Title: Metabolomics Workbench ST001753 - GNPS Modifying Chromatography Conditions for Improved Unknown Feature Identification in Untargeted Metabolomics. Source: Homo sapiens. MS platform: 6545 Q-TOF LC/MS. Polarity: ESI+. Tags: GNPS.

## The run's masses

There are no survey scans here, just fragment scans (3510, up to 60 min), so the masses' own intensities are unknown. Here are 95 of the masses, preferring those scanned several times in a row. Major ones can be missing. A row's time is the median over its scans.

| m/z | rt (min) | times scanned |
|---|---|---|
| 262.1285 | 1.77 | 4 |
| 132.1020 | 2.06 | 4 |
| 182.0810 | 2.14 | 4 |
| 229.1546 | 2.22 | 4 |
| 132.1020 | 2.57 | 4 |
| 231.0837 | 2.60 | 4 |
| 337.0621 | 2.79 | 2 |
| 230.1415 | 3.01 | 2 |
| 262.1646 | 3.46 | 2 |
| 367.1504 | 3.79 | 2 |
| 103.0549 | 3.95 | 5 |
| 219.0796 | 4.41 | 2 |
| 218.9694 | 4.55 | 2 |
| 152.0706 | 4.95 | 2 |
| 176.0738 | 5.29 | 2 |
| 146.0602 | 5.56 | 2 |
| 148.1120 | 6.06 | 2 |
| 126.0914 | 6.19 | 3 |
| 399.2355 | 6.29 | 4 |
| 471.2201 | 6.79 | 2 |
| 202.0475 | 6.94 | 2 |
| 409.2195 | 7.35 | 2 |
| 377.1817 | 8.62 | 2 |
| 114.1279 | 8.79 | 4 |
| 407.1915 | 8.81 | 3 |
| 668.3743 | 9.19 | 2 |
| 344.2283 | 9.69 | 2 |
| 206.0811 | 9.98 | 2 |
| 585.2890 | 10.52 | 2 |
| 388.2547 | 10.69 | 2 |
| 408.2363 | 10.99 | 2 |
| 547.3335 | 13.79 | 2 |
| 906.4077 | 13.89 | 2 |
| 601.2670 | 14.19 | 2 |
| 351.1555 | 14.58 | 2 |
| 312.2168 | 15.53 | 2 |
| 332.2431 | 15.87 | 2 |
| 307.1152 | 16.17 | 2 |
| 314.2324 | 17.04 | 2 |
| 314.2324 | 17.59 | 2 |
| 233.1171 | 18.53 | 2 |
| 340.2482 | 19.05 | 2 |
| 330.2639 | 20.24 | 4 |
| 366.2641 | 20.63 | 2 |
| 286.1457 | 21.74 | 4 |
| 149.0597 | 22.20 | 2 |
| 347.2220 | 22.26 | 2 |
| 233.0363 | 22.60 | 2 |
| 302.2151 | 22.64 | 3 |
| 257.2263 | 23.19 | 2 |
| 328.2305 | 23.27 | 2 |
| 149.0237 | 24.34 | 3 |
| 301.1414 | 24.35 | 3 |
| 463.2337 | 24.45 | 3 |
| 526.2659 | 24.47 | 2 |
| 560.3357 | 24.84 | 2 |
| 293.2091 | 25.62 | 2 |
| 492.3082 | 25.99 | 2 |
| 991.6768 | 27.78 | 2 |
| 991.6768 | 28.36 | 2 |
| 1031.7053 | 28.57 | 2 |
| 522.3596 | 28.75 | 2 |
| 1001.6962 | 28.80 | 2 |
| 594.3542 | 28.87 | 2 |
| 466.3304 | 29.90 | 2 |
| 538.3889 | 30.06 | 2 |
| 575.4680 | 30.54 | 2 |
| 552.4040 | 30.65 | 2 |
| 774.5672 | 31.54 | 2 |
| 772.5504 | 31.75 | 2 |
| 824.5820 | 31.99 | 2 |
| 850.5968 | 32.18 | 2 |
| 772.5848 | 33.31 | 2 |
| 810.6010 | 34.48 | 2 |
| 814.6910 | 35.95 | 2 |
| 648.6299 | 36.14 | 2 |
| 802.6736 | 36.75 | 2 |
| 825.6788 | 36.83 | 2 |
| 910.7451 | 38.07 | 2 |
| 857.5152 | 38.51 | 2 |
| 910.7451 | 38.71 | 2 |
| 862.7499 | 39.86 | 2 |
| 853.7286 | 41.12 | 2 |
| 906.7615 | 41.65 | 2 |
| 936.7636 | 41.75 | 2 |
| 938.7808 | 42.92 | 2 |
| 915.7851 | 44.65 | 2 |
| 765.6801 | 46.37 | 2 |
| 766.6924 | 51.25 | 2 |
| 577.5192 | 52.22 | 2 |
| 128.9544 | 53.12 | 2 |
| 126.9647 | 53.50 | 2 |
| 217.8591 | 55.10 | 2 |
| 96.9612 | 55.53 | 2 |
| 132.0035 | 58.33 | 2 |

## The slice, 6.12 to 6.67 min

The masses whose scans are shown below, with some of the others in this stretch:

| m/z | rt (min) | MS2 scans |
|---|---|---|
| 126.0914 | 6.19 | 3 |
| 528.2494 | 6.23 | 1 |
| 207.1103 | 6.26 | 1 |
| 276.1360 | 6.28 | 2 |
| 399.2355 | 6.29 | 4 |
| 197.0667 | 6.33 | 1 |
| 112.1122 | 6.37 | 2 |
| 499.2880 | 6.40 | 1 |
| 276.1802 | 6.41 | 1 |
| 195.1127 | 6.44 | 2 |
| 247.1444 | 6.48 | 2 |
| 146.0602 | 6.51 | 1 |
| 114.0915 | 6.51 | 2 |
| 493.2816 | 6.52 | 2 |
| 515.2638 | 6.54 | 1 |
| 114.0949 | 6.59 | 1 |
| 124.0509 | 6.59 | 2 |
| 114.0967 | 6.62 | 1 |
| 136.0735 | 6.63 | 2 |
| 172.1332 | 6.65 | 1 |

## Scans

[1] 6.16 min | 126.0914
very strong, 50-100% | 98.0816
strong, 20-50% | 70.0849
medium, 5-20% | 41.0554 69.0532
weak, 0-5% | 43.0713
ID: Best ion formula, uncertain: C7H12NO+. Much of the strong signal is not assigned to this ion.

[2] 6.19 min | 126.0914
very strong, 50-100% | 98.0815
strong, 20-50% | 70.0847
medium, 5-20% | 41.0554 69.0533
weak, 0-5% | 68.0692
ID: Best ion formula, uncertain: C7H12NO+. Much of the strong signal is not assigned to this ion.

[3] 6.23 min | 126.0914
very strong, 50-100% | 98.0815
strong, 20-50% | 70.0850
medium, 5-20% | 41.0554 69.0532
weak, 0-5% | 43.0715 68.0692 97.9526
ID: Best ion formula, uncertain: C7H12NO+. Much of the strong signal is not assigned to this ion.

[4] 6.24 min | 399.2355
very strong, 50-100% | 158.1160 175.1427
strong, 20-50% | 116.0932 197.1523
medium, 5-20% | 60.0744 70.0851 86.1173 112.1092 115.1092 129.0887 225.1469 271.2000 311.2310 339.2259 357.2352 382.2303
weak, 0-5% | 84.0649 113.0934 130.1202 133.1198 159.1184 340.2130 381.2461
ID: Ion C17H31N6O5+, likely [M+H]+ of C17H30N6O5; structure open. (p = 0.92). Class: Polypeptides. A better scan would help confirm this.
Possible structures for C17H30N6O5 [M+H]+ (probability):
- CC(C)CC(NC(=O)C1CCC(=O)N1)C(=O)NC(CCCN=C(N)N)C(=O)O: 40%
- Pyroglutamylisoleucylarginine, CCC(C)C(NC(=O)C1CCC(=O)N1)C(=O)NC(CCCN=C(N)N)C(=O)O: 10%
- something else: 50%
Peak formulas, by exact mass:
- 197.1523 C12H21O2+
- 271.2000 C14H27N2O3+
- 382.2303 C17H30N6O4+•

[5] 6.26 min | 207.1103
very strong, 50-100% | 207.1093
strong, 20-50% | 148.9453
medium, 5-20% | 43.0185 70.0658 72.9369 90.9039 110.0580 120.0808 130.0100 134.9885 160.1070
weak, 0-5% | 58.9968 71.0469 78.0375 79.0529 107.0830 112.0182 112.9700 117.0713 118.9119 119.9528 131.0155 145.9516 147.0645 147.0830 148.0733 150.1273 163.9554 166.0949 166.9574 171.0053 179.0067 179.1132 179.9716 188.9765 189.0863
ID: Small ions: 70.0658 C4H8N+, 43.0185 C2H3O+. Formula: undetermined. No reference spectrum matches.

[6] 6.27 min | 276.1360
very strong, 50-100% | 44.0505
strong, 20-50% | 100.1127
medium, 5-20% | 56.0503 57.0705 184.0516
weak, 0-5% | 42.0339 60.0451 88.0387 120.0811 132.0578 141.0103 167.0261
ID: Small ions: 100.1127 C6H14N+, 57.0705 C4H9+, 56.0503 C3H6N+. Formula: undetermined. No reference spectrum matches.

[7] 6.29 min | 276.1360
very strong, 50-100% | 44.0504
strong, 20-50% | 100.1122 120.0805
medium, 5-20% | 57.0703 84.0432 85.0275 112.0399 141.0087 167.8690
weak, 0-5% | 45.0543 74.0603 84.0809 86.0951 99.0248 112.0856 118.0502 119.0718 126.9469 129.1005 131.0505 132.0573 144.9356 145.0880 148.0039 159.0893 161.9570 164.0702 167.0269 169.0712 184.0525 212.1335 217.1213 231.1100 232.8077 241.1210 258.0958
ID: Formula candidates: C12H23NO4P+ 0.55. Top candidate: [M+H]+ of C12H22NO4P. Under C12H23NO4P+: assigned ions: 120.0805 C8H10N+, 100.1122 C6H14N+, 84.0432 C4H6NO+, 74.0603 C3H8NO+, 57.0703 C4H9+, 44.0504 C2H6N+. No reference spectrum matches.

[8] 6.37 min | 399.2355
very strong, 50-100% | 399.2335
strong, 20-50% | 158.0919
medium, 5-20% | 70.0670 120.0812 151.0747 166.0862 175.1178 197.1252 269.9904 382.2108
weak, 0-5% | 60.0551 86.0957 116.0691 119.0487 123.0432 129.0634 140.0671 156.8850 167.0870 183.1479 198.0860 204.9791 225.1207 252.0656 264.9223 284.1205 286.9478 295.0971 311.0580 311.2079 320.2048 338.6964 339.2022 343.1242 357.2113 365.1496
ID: Ion C17H31N6O5+, likely [M+H]+ of C17H30N6O5; structure open. (p = 0.97).
Possible structures for C17H30N6O5 [M+H]+ (probability):
- CC(C)CC(NC(=O)C1CCC(=O)N1)C(=O)NC(CCCN=C(N)N)C(=O)O: 25%
- Pyroglutamylisoleucylarginine, CCC(C)C(NC(=O)C1CCC(=O)N1)C(=O)NC(CCCN=C(N)N)C(=O)O: 23%
- something else: 52%
Peak formulas, by exact mass:
- 86.0957 C5H12N+
- 119.0487 C8H7O+
- 120.0812 C8H10N+
- 123.0432 C7H7O2+
- 151.0747 C9H11O2+
- 158.0919 C6H12N3O2+
- 166.0862 C9H12NO2+
- 175.1178 C6H15N4O2+
- 183.1479 C10H19N2O+
- 197.1252 C5H17N4O4+
- 198.0860 C8H12N3O3+
- 311.2079 C15H27N4O3+
- 339.2022 C16H27N4O4+
- 357.2113 C16H29N4O5+
- 399.2335 C17H31N6O5+ (precursor)

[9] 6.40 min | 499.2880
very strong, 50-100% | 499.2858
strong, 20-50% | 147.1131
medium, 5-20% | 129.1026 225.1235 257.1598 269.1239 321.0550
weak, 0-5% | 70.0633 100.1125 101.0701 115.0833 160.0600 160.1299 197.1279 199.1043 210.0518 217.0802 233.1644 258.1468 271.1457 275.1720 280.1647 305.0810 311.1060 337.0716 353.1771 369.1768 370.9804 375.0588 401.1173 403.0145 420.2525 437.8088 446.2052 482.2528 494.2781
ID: Small ions: 129.1026 C6H13N2O+, 101.0701 C4H9N2O+, 100.1125 C6H14N+. Formula: undetermined. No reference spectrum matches.

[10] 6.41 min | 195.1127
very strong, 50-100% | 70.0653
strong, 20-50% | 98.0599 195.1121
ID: [M+H]+ of C10H14N2O2; a weak lead is O=C1C2CCCN2C(=O)C2CCCN12 or something close to it. (p = 0.68).
Peak formulas, by exact mass:
- 70.0653 C4H8N+
- 98.0599 C5H8NO+
- 195.1121 C10H15N2O2+ (precursor)

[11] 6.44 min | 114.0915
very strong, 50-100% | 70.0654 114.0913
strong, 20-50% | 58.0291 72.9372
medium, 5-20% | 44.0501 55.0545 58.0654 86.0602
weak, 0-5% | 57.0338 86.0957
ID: Ion C6H12NO+, likely [M+H]+ of C6H11NO; structure open. (p = 0.82).
Peak formulas, by exact mass:
- 44.0501 C2H6N+
- 55.0545 C4H7+
- 58.0291 C2H4NO+
- 58.0654 C3H8N+
- 70.0654 C4H8N+
- 86.0602 C4H8NO+
- 86.0957 C5H12N+
- 114.0913 C6H12NO+ (precursor)

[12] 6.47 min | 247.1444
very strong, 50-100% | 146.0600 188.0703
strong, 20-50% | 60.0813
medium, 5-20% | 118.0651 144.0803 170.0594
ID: Level 2: Hypaphorine | C14H18N2O2 | [M+H]+ | C[N+](C)(C)C(Cc1c[nH]c2ccccc12)C(=O)[O-] Stereochemistry is not determined. Belongs to Organic acids and derivatives > Carboxylic acids and derivatives.
Peak formulas, by exact mass:
- 60.0813 C3H10N+ protonated trimethylamine
- 118.0651 C8H8N+ (piece *c1c[nH]c2ccccc12)
- 144.0803 C10H10N+
- 146.0600 C9H8NO+
- 170.0594 C11H8NO+
- 188.0703 C11H10NO2+

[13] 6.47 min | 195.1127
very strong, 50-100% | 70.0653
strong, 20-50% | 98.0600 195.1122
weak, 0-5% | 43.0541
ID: [M+H]+ of C10H14N2O2; a weak lead is O=C1C2CCCN2C(=O)C2CCCN12 or something close to it. (p = 0.65).
Peak formulas, by exact mass:
- 70.0653 C4H8N+
- 98.0600 C5H8NO+
- 195.1122 C10H15N2O2+ (precursor)

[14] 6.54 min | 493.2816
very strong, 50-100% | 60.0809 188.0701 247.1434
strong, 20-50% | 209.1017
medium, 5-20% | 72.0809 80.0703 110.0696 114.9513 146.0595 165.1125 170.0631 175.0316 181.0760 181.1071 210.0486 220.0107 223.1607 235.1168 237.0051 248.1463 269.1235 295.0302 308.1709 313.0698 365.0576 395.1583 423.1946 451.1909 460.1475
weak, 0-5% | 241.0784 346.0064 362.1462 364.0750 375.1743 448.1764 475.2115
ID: Appears at about the same time as scan 12, and together they fit one molecule, C14H18N2O2, as [M+H]+ there and [2M+H]+ here. So this ion is probably C28H37N4O4+.
Peak formulas, by exact mass:
- 60.0809 C3H10N+
- 72.0809 C4H10N+
- 146.0595 C9H8NO+
- 181.0760 C12H9N2+
- 181.1071 C8H13N4O+
- 188.0701 C11H10NO2+
- 209.1017 C9H13N4O2+
- 247.1434 C14H19N2O2+
- 269.1235 C11H17N4O4+
- 308.1709 C16H24N2O4+•

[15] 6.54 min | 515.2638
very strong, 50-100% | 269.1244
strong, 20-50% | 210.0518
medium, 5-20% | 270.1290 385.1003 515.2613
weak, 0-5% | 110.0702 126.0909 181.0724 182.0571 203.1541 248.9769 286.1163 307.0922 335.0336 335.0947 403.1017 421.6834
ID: Elutes with scan 12, and the two masses fit one molecule, C14H18N2O2, as [M+H]+ there and [2M+Na]+ here. So this ion is probably C28H36N4NaO4+.
Peak formulas, by exact mass:
- 182.0571 C10H9NNaO+
- 515.2613 C28H36N4NaO4+ (precursor)

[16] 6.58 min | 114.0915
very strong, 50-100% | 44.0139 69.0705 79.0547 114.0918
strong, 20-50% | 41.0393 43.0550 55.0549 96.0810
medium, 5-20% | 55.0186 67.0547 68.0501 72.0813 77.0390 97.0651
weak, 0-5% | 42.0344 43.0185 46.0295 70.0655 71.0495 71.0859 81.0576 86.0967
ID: [M+H]+ of C6H11NO; probably Caprolactam, OC1=NCCCCC1 or a near isomer. (p = 0.86). Class: Lactams.
Possible structures for C6H11NO [M+H]+ (probability):
- Caprolactam, OC1=NCCCCC1: 47%
- Cyclohexanone oxime, ON=C1CCCCC1: 3%
- something else: 50%
Peak formulas, by exact mass:
- 41.0393 C3H5+
- 43.0550 C3H7+
- 44.0139 CH2NO+
- 55.0186 C3H3O+
- 55.0549 C4H7+
- 67.0547 C5H7+
- 68.0501 C4H6N+
- 69.0705 C5H9+
- 70.0655 C4H8N+
- 72.0813 C4H10N+
- 79.0547 C6H7+
- 86.0967 C5H12N+
- 96.0810 C6H10N+
- 97.0651 C6H9O+
- 114.0918 C6H12NO+ (precursor)

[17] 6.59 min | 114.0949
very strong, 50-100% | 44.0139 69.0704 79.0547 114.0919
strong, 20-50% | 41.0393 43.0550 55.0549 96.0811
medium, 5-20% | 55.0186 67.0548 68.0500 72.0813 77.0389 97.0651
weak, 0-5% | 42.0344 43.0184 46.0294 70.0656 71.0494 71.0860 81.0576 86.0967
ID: Formula: undetermined. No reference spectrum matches.

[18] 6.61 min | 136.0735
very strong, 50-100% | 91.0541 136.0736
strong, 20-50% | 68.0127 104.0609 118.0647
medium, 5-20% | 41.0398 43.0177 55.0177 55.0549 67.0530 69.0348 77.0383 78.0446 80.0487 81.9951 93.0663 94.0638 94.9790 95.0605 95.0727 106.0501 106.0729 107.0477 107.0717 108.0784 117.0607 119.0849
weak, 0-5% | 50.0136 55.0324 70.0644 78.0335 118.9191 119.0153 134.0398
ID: The ion is C6H11NNaO+. Another ion of the same compound would help confirm this.

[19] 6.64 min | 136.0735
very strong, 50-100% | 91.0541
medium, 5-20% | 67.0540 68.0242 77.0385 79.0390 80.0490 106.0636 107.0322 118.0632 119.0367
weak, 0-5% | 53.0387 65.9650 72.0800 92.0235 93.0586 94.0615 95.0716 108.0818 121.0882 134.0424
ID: The ion is C6H11NNaO+. Another ion of the same compound would help confirm this. Much of the strong signal is not assigned to this ion.

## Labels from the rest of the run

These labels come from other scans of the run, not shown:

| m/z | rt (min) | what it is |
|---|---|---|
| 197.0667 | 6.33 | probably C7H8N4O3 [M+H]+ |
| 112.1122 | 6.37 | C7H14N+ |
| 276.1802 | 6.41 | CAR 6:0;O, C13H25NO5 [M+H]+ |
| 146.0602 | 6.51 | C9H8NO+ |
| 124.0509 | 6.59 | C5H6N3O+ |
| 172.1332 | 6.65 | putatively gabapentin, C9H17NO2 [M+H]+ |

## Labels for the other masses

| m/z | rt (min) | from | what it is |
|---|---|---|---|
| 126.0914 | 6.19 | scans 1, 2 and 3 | tentatively C7H12NO+ (the spectrum may be mixed) |
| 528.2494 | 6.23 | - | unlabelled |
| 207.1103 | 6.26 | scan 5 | unlabelled |
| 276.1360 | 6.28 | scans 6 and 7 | unlabelled |
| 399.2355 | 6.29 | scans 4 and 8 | probably C17H30N6O5 [M+H]+ |
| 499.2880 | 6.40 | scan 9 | unlabelled |
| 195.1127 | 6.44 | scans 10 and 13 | tentatively O=C1C2CCCN2C(=O)C2CCCN12 or an isomer, C10H14N2O2 [M+H]+ |
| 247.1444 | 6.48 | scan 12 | putatively Hypaphorine, C14H18N2O2 [M+H]+ |
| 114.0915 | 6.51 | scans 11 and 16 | likely Caprolactam or an isomer, C6H11NO [M+H]+, usually a lab contaminant |
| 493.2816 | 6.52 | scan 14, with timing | probably [2M+H]+ of the molecule that gives 247.1444 (putatively Hypaphorine) |
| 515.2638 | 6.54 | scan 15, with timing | probably [2M+Na]+ of the molecule that gives 247.1444 (putatively Hypaphorine) |
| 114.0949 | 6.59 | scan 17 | unlabelled |
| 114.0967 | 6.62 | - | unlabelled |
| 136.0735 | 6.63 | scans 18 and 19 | probably C6H11NNaO+ |

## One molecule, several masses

- At 6.48 min, 3 masses probably come from one molecule, putatively Hypaphorine (C14H18N2O2): 247.1444 [M+H]+, 493.2816 [2M+H]+ and 515.2638 [2M+Na]+.